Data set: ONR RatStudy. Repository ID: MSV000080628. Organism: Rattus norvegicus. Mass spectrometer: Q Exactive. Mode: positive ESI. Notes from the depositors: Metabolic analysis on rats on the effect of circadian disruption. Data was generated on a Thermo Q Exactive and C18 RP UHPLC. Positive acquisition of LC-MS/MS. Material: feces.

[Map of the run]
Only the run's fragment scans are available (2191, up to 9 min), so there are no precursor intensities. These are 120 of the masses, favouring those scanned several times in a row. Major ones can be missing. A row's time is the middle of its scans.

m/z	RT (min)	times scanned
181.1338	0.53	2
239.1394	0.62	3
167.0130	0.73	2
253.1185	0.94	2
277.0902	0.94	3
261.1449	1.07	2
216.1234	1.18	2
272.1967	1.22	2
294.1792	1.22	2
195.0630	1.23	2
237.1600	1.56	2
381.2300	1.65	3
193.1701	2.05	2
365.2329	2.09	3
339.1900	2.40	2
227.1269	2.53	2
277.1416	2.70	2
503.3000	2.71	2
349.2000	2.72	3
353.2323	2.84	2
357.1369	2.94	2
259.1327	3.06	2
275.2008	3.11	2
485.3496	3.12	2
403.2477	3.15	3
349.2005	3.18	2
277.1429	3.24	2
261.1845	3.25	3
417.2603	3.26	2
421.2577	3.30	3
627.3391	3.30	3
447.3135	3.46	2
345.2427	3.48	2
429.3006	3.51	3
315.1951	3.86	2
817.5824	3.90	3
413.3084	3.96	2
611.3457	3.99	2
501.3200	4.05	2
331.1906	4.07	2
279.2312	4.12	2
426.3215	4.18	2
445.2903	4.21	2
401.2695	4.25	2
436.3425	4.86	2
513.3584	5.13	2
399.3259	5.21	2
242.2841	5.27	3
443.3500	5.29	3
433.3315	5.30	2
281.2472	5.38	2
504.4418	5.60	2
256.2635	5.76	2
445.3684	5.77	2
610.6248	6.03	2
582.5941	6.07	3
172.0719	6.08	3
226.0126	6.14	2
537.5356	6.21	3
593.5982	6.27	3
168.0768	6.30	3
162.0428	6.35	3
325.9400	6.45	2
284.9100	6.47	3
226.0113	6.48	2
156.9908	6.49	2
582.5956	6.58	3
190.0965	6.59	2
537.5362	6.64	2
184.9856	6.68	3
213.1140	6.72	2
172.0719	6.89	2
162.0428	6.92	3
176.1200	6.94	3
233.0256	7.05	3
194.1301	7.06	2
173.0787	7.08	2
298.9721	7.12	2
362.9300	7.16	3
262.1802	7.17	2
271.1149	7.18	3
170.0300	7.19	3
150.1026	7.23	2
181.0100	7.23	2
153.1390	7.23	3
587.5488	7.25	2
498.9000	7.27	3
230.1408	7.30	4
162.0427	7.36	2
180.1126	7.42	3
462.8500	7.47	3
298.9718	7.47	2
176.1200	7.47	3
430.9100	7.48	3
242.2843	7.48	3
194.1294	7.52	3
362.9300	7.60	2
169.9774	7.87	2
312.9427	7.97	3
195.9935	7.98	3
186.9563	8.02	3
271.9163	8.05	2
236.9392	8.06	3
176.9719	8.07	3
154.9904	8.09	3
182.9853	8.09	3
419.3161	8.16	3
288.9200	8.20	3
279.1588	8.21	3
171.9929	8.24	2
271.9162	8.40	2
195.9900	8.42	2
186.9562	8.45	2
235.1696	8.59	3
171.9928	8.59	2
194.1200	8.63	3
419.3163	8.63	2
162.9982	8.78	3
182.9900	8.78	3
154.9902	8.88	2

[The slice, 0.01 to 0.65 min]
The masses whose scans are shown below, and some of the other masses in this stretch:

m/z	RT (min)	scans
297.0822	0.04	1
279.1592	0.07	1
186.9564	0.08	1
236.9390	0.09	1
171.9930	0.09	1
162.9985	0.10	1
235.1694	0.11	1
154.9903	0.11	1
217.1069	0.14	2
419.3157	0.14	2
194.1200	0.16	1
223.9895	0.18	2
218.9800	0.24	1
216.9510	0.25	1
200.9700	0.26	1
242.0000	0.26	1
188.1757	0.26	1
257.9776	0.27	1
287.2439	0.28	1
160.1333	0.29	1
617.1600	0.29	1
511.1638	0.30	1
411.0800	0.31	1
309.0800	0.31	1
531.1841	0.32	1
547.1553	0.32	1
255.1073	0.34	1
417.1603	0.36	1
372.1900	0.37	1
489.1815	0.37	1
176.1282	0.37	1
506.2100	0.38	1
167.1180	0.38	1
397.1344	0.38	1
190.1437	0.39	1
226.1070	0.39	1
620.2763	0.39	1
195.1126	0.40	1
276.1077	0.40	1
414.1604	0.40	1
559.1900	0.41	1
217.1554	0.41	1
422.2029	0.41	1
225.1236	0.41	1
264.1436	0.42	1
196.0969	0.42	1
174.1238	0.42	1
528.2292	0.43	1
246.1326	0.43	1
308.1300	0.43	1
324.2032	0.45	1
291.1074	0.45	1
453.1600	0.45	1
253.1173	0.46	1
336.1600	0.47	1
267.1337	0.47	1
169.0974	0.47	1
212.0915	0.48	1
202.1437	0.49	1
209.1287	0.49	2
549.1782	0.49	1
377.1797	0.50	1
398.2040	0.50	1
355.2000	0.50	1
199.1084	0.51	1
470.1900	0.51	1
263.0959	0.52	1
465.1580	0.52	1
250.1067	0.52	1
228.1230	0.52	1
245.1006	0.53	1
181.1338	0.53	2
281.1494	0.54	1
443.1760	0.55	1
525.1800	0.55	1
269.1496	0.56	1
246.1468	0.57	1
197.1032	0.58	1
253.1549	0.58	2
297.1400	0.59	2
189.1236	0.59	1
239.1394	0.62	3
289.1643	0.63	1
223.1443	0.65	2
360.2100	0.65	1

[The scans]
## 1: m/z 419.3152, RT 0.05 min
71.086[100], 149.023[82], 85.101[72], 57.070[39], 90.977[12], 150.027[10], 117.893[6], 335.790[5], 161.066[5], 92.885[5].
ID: Likely formula C26H42O4 ([M+H]+, ion C26H43O4+). Likely class: Benzene and substituted derivatives.
Assigned peaks:
- m/z 149.023 C8H5O3+
- m/z 85.101 C6H13+
- m/z 71.086 C5H11+
- m/z 57.070 C4H9+

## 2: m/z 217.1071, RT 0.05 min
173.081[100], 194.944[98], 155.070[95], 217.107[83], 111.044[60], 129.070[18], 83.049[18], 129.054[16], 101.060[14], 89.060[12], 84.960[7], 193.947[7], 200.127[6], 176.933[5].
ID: [M+H]+ of C10H16O5; best candidate, uncertain: Lactone G (AA-DEG), O=C1CCCCC(=O)OCCOCCO1. This scan alone may not settle the call.
Assigned peaks:
- m/z 217.107 C10H17O5+ (precursor)
- m/z 173.081 C8H13O4+
- m/z 155.070 C8H11O3+
- m/z 129.054 C6H9O3+
- m/z 111.044 C6H7O2+
- m/z 101.060 C5H9O2+
- m/z 89.060 C4H9O2+
- m/z 83.049 C5H7O+
Candidates for C10H16O5 [M+H]+, with the chance of each:
- Lactone G (AA-DEG), O=C1CCCCC(=O)OCCOCCO1: 58%
- something else: 42%

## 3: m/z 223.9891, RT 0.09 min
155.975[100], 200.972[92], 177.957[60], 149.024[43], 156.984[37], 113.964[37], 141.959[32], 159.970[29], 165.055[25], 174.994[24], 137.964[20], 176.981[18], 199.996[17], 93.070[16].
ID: Likely inorganic or metal-containing ion.

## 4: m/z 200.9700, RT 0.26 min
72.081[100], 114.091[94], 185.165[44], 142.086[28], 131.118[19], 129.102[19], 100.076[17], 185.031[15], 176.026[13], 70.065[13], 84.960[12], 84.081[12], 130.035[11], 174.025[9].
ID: No confident match or formula.

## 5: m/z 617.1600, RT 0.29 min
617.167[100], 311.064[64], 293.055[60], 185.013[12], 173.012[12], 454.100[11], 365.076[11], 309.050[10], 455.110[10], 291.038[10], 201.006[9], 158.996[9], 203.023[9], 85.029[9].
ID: Mass differences fit C12H20O10 to 293.055. Small ions: 85.029 C4H5O2+.

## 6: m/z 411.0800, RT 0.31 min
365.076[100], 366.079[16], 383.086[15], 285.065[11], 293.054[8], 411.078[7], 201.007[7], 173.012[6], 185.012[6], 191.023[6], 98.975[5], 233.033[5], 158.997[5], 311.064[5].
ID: Mass differences fit CO to 383.086, CH2O2 to 365.076. Candidate ion formulas, none certain: C14H20ClN2O10+, score 0.09.

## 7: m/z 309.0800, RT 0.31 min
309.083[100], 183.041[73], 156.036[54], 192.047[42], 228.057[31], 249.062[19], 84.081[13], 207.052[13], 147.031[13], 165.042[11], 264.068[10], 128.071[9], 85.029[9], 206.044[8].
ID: Reads as calcium adduct ion (CaC9H21N2O5S+).

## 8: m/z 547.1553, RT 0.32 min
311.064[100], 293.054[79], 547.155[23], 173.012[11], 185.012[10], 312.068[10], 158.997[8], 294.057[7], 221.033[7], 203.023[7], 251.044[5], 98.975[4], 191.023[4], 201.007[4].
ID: Candidate ion formulas, none certain: C17H33N4O12P2+, score 0.16.

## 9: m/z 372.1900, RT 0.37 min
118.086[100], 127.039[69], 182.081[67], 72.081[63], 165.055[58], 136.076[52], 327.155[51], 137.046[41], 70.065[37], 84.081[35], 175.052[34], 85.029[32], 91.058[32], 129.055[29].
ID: Small ions: 118.086 C5H12NO2+, 85.029 C4H5O2+, 84.081 C5H10N+, 72.081 C4H10N+, 70.065 C4H8N+. Commonly read as 84.081 (lysine or pipecolate immonium), 70.065 (proline immonium), though other structures fit.

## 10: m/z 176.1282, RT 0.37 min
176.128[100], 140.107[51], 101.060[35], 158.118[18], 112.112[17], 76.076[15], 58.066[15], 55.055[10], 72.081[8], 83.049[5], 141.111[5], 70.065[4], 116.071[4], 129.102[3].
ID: [M+H]+ of C8H17NO3; best candidate, uncertain: 5-(2-hydroxypropylamino)pentanoic acid, CC(O)CNCCCCC(=O)O.
Assigned peaks:
- m/z 176.128 C8H18NO3+ (precursor)
- m/z 158.118 C8H16NO2+
- m/z 140.107 C8H14NO+
- m/z 116.071 C5H10NO2+
- m/z 112.112 C7H14N+
- m/z 101.060 C5H9O2+
- m/z 83.049 C5H7O+
- m/z 76.076 C3H10NO+
- m/z 72.081 C4H10N+
- m/z 70.065 C4H8N+
- m/z 58.066 C3H8N+
- m/z 55.055 C4H7+
Candidates for C8H17NO3 [M+H]+, with the chance of each:
- 5-(2-hydroxypropylamino)pentanoic acid, CC(O)CNCCCCC(=O)O: 65%
- something else: 35%

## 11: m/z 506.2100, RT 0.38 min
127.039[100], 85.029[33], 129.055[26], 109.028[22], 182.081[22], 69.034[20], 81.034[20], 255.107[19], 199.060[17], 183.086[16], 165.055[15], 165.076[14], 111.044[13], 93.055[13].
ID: Ion formula probably C18H36NO15+.
Assigned peaks:
- m/z 255.107 C9H19O8+
- m/z 199.060 C9H11O5+
- m/z 183.086 C6H15O6+
- m/z 182.081 C9H12NO3+
- m/z 165.076 C6H13O5+
- m/z 165.055 C9H9O3+
- m/z 129.055 C6H9O3+
- m/z 127.039 C6H7O3+
- m/z 111.044 C6H7O2+
- m/z 109.028 C6H5O2+
- m/z 93.055 C3H9O3+
- m/z 85.029 C4H5O2+
- m/z 81.034 C5H5O+
- m/z 69.034 C4H5O+

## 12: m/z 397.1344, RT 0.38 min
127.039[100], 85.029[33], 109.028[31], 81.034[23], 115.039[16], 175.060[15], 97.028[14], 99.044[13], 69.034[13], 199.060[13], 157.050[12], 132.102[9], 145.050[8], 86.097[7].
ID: Likely formula C15H24O12 ([M+H]+, ion C15H25O12+).
Assigned peaks:
- m/z 199.060 C9H11O5+
- m/z 175.060 C7H11O5+
- m/z 157.050 C7H9O4+
- m/z 145.050 C6H9O4+
- m/z 127.039 C6H7O3+
- m/z 115.039 C5H7O3+
- m/z 109.028 C6H5O2+
- m/z 99.044 C5H7O2+
- m/z 97.028 C5H5O2+
- m/z 85.029 C4H5O2+
- m/z 81.034 C5H5O+
- m/z 69.034 C4H5O+

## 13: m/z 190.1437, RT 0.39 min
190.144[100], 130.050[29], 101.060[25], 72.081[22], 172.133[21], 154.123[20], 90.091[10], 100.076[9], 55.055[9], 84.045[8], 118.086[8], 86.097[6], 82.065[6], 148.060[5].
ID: Likely formula C9H19NO3 ([M+H]+, ion C9H20NO3+).
Assigned peaks:
- m/z 190.144 C9H20NO3+ (precursor)
- m/z 172.133 C9H18NO2+
- m/z 154.123 C9H16NO+
- m/z 118.086 C5H12NO2+
- m/z 101.060 C5H9O2+
- m/z 100.076 C5H10NO+
- m/z 90.091 C4H12NO+
- m/z 86.097 C5H12N+
- m/z 84.045 C4H6NO+
- m/z 82.065 C5H8N+
- m/z 72.081 C4H10N+
- m/z 55.055 C4H7+

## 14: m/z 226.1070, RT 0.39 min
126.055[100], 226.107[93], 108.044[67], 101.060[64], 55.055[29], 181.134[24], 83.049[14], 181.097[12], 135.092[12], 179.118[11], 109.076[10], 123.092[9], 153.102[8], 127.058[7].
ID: Likely formula C11H15NO4 ([M+H]+, ion C11H16NO4+).
Assigned peaks:
- m/z 226.107 C11H16NO4+ (precursor)
- m/z 126.055 C6H8NO2+
- m/z 108.044 C6H6NO+
- m/z 101.060 C5H9O2+
- m/z 83.049 C5H7O+
- m/z 55.055 C4H7+
Candidates for C11H15NO4 [M+H]+, with the chance of each:
- 5-(3-hydroxy-2-methyl-4-oxo-1-pyridinyl)pentanoic acid, Cc1c(O)c(=O)ccn1CCCCC(=O)O: 24%
- something else: 76%

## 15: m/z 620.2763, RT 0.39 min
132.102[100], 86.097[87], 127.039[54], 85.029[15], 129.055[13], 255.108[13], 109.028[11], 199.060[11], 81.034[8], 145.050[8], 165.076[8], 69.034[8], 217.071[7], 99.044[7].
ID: Ion formula probably C24H46NO17+.
Assigned peaks:
- m/z 255.108 C9H19O8+
- m/z 217.071 C9H13O6+
- m/z 199.060 C9H11O5+
- m/z 165.076 C6H13O5+
- m/z 145.050 C6H9O4+
- m/z 132.102 C6H14NO2+
- m/z 129.055 C6H9O3+
- m/z 127.039 C6H7O3+
- m/z 109.028 C6H5O2+
- m/z 99.044 C5H7O2+
- m/z 86.097 C5H12N+
- m/z 85.029 C4H5O2+
- m/z 81.034 C5H5O+
- m/z 69.034 C4H5O+

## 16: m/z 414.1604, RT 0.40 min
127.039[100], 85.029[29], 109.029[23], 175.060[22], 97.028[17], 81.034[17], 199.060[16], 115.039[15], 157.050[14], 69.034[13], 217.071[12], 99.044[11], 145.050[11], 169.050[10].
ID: Appears at about the same time as scan 12, and together they fit one molecule, C15H24O12, as [M+H]+ there and [M+NH4]+ here. So this ion is probably C15H28NO12+.
Assigned peaks:
- m/z 217.071 C9H13O6+
- m/z 199.060 C9H11O5+
- m/z 175.060 C7H11O5+
- m/z 169.050 C8H9O4+
- m/z 157.050 C7H9O4+
- m/z 145.050 C6H9O4+
- m/z 127.039 C6H7O3+
- m/z 115.039 C5H7O3+
- m/z 109.029 C6H5O2+
- m/z 99.044 C5H7O2+
- m/z 97.028 C5H5O2+
- m/z 85.029 C4H5O2+
- m/z 81.034 C5H5O+
- m/z 69.034 C4H5O+

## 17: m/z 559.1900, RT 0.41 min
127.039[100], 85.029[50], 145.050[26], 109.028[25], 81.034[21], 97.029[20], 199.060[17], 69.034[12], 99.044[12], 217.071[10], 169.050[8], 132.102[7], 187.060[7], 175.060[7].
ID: Likely formula C21H34O17 ([M+H]+, ion C21H35O17+).
Assigned peaks:
- m/z 217.071 C9H13O6+
- m/z 199.060 C9H11O5+
- m/z 187.060 C8H11O5+
- m/z 175.060 C7H11O5+
- m/z 169.050 C8H9O4+
- m/z 145.050 C6H9O4+
- m/z 127.039 C6H7O3+
- m/z 109.028 C6H5O2+
- m/z 99.044 C5H7O2+
- m/z 97.029 C5H5O2+
- m/z 85.029 C4H5O2+
- m/z 81.034 C5H5O+
- m/z 69.034 C4H5O+

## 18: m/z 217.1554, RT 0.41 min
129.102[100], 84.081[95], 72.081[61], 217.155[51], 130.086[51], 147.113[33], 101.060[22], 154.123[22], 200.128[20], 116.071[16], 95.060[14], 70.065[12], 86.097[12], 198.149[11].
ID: [M+H]+ of C10H20N2O3; best candidate, uncertain: Lys-C4:0, CCCC(=O)NC(CCCCN)C(=O)O. Likely class: Carboxylic acids and derivatives.
Assigned peaks:
- m/z 217.155 C10H21N2O3+ (precursor)
- m/z 200.128 C10H18NO3+
- m/z 154.123 C9H16NO+
- m/z 147.113 C6H15N2O2+
- m/z 130.086 C6H12NO2+
- m/z 129.102 C6H13N2O+
- m/z 116.071 C5H10NO2+
- m/z 101.060 C5H9O2+
- m/z 95.060 C5H7N2+
- m/z 86.097 C5H12N+
- m/z 84.081 C5H10N+
- m/z 72.081 C4H10N+
- m/z 70.065 C4H8N+
Candidates for C10H20N2O3 [M+H]+, with the chance of each:
- Lys-C4:0, CCCC(=O)NC(CCCCN)C(=O)O: 55%
- C4:0 N-Acyl Lysine, CCCC(=O)NCCCCC(N)C(=O)O: 4%
- something else: 41%

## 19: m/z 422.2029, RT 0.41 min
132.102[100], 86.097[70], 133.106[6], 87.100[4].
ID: Small ions: 86.097 C5H12N+. Commonly read as 86.097 (leucine or isoleucine immonium), though other structures fit. Candidate ion formulas, none certain: C18H32NO10+, score 0.71.

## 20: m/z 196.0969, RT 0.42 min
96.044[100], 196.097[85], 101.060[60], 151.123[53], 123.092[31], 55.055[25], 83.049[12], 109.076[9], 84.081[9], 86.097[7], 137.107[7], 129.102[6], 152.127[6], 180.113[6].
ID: Likely formula C10H13NO3 ([M+H]+, ion C10H14NO3+).
Assigned peaks:
- m/z 196.097 C10H14NO3+ (precursor)
- m/z 101.060 C5H9O2+
- m/z 96.044 C5H6NO+
- m/z 84.081 C5H10N+
- m/z 83.049 C5H7O+
- m/z 55.055 C4H7+
Candidates for C10H13NO3 [M+H]+, with the chance of each:
- 5-(4-oxo-1-pyridinyl)pentanoic acid, O=C(O)CCCCn1ccc(=O)cc1: 10%
- something else: 90%

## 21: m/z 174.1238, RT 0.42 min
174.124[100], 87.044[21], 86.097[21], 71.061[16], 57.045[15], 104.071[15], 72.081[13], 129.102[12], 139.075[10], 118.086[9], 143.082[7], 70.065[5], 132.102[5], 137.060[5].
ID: Likely formula C7H15N3O2 ([M+H]+, ion C7H16N3O2+).
Assigned peaks:
- m/z 174.124 C7H16N3O2+ (precursor)
- m/z 143.082 C6H11N2O2+
- m/z 132.102 C6H14NO2+
- m/z 129.102 C6H13N2O+
- m/z 118.086 C5H12NO2+
- m/z 104.071 C4H10NO2+
- m/z 87.044 C4H7O2+
- m/z 86.097 C5H12N+
- m/z 72.081 C4H10N+
- m/z 71.061 C3H7N2+
- m/z 70.065 C4H8N+
- m/z 57.045 C2H5N2+
Candidates for C7H15N3O2 [M+H]+, with the chance of each:
- CN=C(N)NC(C(=O)O)C(C)C (in silico): 5%
- CN=C(NC)NCCCC(=O)O (in silico): 4%
- NIO, CC(=N)NCCCC(N)C(=O)O: 4%
- something else: 87%

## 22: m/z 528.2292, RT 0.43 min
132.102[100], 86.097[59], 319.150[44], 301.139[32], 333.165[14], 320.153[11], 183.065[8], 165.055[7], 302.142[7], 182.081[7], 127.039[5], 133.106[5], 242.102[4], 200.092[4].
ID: Ion formula probably C21H38NO14+. This scan alone may not settle the call.
Assigned peaks:
- m/z 183.065 C9H11O4+
- m/z 182.081 C9H12NO3+
- m/z 165.055 C9H9O3+
- m/z 132.102 C6H14NO2+
- m/z 127.039 C6H7O3+
- m/z 86.097 C5H12N+

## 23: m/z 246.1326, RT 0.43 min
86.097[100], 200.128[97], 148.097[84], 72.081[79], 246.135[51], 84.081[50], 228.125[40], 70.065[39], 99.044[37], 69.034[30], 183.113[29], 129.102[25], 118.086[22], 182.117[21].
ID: Likely formula C11H19NO5 ([M+H]+, ion C11H20NO5+). Likely class: Carboxylic acids and derivatives.
Assigned peaks:
- m/z 246.135 C11H20NO5+ (precursor)
- m/z 200.128 C10H18NO3+
- m/z 182.117 C10H16NO2+
- m/z 148.097 C6H14NO3+
- m/z 118.086 C5H12NO2+
- m/z 99.044 C5H7O2+
- m/z 86.097 C5H12N+
- m/z 84.081 C5H10N+
- m/z 72.081 C4H10N+
- m/z 70.065 C4H8N+
- m/z 69.034 C4H5O+

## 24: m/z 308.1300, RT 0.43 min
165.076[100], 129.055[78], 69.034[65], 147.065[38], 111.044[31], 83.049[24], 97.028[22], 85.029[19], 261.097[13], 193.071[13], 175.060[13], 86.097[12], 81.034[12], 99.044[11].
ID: Small ions: 86.097 C5H12N+, 85.029 C4H5O2+, 69.034 C4H5O+.

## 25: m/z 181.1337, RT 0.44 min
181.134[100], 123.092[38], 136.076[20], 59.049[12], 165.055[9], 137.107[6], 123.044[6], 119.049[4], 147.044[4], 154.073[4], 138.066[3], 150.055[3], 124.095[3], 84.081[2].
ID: Ion formula probably C10H17N2O+. This scan alone may not settle the call.
Assigned peaks:
- m/z 181.134 C10H17N2O+ (precursor)
- m/z 137.107 C8H13N2+
- m/z 136.076 C8H10NO+
- m/z 123.092 C7H11N2+
- m/z 84.081 C5H10N+
- m/z 59.049 C3H7O+

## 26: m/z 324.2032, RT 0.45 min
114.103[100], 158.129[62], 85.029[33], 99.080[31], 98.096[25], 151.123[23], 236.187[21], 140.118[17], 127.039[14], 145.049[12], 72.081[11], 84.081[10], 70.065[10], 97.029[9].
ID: Small ions: 151.123 C9H15N2+, 98.096 C6H12N+, 85.029 C4H5O2+, 84.081 C5H10N+, 72.081 C4H10N+, 70.065 C4H8N+. Candidate ion formulas, none certain: C15H26N5O3+, score 0.17.

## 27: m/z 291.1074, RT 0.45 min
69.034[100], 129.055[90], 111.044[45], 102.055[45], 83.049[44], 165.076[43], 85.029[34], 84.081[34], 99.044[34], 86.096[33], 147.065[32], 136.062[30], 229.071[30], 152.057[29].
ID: Mass differences fit C6H10O5 to 129.055, C6H12O6 to 111.044. Small ions: 102.055 C4H8NO2+, 86.096 C5H12N+, 85.029 C4H5O2+, 84.081 C5H10N+, 69.034 C4H5O+. Commonly read as 86.096 (leucine or isoleucine immonium), 84.081 (lysine or pipecolate immonium), though other structures fit.

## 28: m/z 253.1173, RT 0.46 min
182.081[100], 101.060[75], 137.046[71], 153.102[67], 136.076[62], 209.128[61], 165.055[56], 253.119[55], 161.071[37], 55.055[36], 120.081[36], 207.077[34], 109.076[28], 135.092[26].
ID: Likely formula C12H16N2O4 ([M+H]+, ion C12H17N2O4+).
Assigned peaks:
- m/z 253.119 C12H17N2O4+ (precursor)
- m/z 209.128 C11H17N2O2+
- m/z 207.077 C10H11N2O3+
- m/z 182.081 C9H12NO3+
- m/z 165.055 C9H9O3+
- m/z 161.071 C9H9N2O+
- m/z 153.102 C8H13N2O+
- m/z 136.076 C8H10NO+
- m/z 135.092 C8H11N2+
- m/z 120.081 C8H10N+
- m/z 109.076 C6H9N2+
- m/z 101.060 C5H9O2+
- m/z 55.055 C4H7+
Candidates for C12H16N2O4 [M+H]+, with the chance of each:
- CC(N)C(=O)NC(Cc1ccc(O)cc1)C(=O)O: 11%
- something else: 89%

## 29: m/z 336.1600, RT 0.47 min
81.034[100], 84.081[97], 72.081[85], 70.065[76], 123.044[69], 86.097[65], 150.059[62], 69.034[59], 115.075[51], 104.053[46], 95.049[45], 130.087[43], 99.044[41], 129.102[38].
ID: Candidate ion formulas, none certain: C21H22NO3+, score 0.67. If right, neutral C21H21NO3, [M+H]+. Under C21H22NO3+: fragments: 130.087 C6H12NO2+, 123.044 C7H7O2+, 115.075 C6H11O2+, 99.044 C5H7O2+, 95.049 C6H7O+, 86.097 C5H12N+, 84.081 C5H10N+, 81.034 C5H5O+, 72.081 C4H10N+, 70.065 C4H8N+, 69.034 C4H5O+.

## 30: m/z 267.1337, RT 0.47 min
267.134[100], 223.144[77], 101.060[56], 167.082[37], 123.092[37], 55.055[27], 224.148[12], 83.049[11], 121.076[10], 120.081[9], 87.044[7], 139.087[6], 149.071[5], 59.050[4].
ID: Ion formula probably C13H19N2O4+. Another ion of the same compound would help confirm this.
Assigned peaks:
- m/z 267.134 C13H19N2O4+ (precursor)
- m/z 223.144 C12H19N2O2+
- m/z 167.082 C8H11N2O2+
- m/z 149.071 C8H9N2O+
- m/z 139.087 C7H11N2O+
- m/z 123.092 C7H11N2+
- m/z 121.076 C7H9N2+
- m/z 120.081 C8H10N+
- m/z 101.060 C5H9O2+
- m/z 87.044 C4H7O2+
- m/z 83.049 C5H7O+
- m/z 59.050 C3H7O+
- m/z 55.055 C4H7+

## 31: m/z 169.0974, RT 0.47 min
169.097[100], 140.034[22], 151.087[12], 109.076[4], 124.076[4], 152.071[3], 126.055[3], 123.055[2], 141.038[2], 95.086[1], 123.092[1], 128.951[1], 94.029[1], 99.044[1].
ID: Likely formula C8H12N2O2 ([M+H]+, ion C8H13N2O2+).
Assigned peaks:
- m/z 169.097 C8H13N2O2+ (precursor)
- m/z 152.071 C8H10NO2+
- m/z 151.087 C8H11N2O+
- m/z 126.055 C6H8NO2+
- m/z 124.076 C7H10NO+
- m/z 123.092 C7H11N2+
- m/z 123.055 C6H7N2O+
- m/z 109.076 C6H9N2+
- m/z 99.044 C5H7O2+
- m/z 95.086 C7H11+
- m/z 94.029 C5H4NO+

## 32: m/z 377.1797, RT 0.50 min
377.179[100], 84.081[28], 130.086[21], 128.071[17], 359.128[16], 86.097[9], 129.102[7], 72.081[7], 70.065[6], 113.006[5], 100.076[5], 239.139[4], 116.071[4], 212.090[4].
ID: Small ions: 116.071 C5H10NO2+, 86.097 C5H12N+, 84.081 C5H10N+, 72.081 C4H10N+, 70.065 C4H8N+. Commonly read as 86.097 (leucine or isoleucine immonium), 84.081 (lysine or pipecolate immonium), 70.065 (proline immonium), though other structures fit.

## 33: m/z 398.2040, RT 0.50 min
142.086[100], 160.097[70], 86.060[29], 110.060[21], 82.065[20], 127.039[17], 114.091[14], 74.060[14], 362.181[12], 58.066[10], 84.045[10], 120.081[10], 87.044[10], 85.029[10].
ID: Mass differences fit 2 H2O to 362.181. Candidate ion formulas, none certain: C16H32NO10+, score 0.53. Under C16H32NO10+: fragments: 362.181 C16H28NO8+, 160.097 C7H14NO3+, 142.086 C7H12NO2+, 127.039 C6H7O3+, 120.081 C8H10N+, 114.091 C6H12NO+, 110.060 C6H8NO+, 87.044 C4H7O2+, 86.060 C4H8NO+, 85.029 C4H5O2+, 84.045 C4H6NO+, 82.065 C5H8N+, 74.060 C3H8NO+, 58.066 C3H8N+.

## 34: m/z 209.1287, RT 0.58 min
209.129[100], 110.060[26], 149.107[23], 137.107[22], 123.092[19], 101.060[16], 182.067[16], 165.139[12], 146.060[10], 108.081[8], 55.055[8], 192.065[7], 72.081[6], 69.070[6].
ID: Ion formula probably C11H17N2O2+.
Assigned peaks:
- m/z 209.129 C11H17N2O2+ (precursor)
- m/z 165.139 C10H17N2+
- m/z 149.107 C9H13N2+
- m/z 146.060 C9H8NO+
- m/z 137.107 C8H13N2+
- m/z 123.092 C7H11N2+
- m/z 110.060 C6H8NO+
- m/z 108.081 C7H10N+
- m/z 101.060 C5H9O2+
- m/z 72.081 C4H10N+
- m/z 69.070 C5H9+
- m/z 55.055 C4H7+

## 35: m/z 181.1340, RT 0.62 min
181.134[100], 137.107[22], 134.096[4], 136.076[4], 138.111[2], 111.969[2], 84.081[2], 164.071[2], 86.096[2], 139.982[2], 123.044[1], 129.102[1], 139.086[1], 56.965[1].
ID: Ion formula probably C10H17N2O+.
Assigned peaks:
- m/z 181.134 C10H17N2O+ (precursor)
- m/z 139.086 C7H11N2O+
- m/z 137.107 C8H13N2+
- m/z 136.076 C8H10NO+
- m/z 134.096 C9H12N+
- m/z 129.102 C6H13N2O+
- m/z 86.096 C5H12N+
- m/z 84.081 C5H10N+

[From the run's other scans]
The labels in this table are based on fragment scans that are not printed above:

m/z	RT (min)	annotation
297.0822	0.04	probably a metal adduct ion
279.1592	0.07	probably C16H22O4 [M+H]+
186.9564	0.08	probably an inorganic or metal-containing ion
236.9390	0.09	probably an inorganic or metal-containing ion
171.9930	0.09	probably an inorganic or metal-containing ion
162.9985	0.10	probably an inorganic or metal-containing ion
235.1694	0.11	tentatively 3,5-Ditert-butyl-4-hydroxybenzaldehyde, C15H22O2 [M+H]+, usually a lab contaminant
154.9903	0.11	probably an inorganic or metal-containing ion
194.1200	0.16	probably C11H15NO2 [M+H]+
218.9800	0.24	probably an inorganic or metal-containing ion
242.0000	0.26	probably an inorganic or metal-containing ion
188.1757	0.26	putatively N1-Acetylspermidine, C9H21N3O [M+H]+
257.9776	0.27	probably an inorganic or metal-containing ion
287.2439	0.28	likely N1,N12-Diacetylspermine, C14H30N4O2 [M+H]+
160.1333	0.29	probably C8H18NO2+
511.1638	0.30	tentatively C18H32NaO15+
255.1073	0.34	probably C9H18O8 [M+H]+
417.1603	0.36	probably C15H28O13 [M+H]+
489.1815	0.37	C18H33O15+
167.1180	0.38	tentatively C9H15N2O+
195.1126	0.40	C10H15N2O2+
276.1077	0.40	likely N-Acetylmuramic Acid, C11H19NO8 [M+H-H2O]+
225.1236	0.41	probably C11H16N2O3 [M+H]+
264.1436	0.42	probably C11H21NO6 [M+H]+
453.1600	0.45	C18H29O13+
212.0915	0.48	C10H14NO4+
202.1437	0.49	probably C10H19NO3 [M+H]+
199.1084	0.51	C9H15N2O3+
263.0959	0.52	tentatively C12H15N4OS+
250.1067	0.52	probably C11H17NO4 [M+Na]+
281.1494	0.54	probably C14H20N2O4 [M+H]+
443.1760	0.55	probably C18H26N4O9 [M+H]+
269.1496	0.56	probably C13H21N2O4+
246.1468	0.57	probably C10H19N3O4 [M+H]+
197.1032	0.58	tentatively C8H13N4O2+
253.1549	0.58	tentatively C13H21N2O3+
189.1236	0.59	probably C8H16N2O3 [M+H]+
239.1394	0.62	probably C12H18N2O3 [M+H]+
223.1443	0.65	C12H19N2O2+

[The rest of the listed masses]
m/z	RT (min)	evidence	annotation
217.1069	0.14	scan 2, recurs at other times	tentatively Lactone G (AA-DEG), C10H16O5 [M+H]+, usually a lab contaminant (perhaps background, or a peak's tail)
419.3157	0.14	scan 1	probably C26H42O4 [M+H]+
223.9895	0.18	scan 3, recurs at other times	probably an inorganic or metal-containing ion (perhaps background, or a peak's tail)
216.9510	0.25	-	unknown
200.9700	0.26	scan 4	unknown
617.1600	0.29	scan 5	unknown
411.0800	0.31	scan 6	unknown
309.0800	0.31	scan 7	probably a calcium adduct ion
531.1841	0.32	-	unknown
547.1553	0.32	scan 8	unknown
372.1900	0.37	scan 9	unknown
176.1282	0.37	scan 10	tentatively 5-(2-hydroxypropylamino)pentanoic acid, C8H17NO3 [M+H]+
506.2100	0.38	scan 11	tentatively C18H36NO15+
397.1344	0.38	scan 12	probably C15H24O12 [M+H]+
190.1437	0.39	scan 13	probably C9H19NO3 [M+H]+
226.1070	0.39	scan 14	probably C11H15NO4 [M+H]+
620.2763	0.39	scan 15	tentatively C24H46NO17+
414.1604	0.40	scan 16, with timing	probably [M+NH4]+ of the molecule that gives 397.1344 (C15H24O12)
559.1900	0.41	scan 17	probably C21H34O17 [M+H]+
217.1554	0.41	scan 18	tentatively Lys-C4:0, C10H20N2O3 [M+H]+
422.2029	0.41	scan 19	unknown
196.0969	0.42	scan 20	probably C10H13NO3 [M+H]+
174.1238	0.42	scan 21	probably C7H15N3O2 [M+H]+
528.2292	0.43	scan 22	tentatively C21H38NO14+
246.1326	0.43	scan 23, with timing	probably [M+H-H2O]+ of the molecule that gives 264.1436 (C11H21NO6)
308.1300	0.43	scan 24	unknown
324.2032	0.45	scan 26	unknown
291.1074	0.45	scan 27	unknown
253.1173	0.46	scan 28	probably C12H16N2O4 [M+H]+
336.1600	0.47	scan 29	unknown
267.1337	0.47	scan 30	tentatively C13H19N2O4+
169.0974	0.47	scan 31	probably C8H12N2O2 [M+H]+
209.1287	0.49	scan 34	tentatively C11H17N2O2+
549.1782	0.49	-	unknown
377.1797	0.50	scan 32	unknown
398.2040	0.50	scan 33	unknown
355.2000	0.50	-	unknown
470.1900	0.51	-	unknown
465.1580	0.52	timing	probably [M+Na]+ of the molecule that gives 443.1760 (C18H26N4O9)
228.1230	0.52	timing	probably [M+H]+ of the molecule that gives 250.1067 (C11H17NO4)
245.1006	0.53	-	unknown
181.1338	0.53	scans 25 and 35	tentatively C10H17N2O+
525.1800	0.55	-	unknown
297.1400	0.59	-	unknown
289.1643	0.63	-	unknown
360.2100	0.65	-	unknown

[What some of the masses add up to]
- At 0.38 min, 2 masses probably come from one molecule, C15H24O12: 397.1344 [M+H]+ and 414.1604 [M+NH4]+.
- At 0.42 min, 2 masses probably come from one molecule, C11H21NO6: 264.1436 [M+H]+ and 246.1326 [M+H-H2O]+.
- At 0.52 min, 2 masses probably come from one molecule, C11H17NO4: 250.1067 [M+Na]+ and 228.1230 [M+H]+.
- At 0.55 min, 2 masses probably come from one molecule, C18H26N4O9: 443.1760 [M+H]+ and 465.1580 [M+Na]+.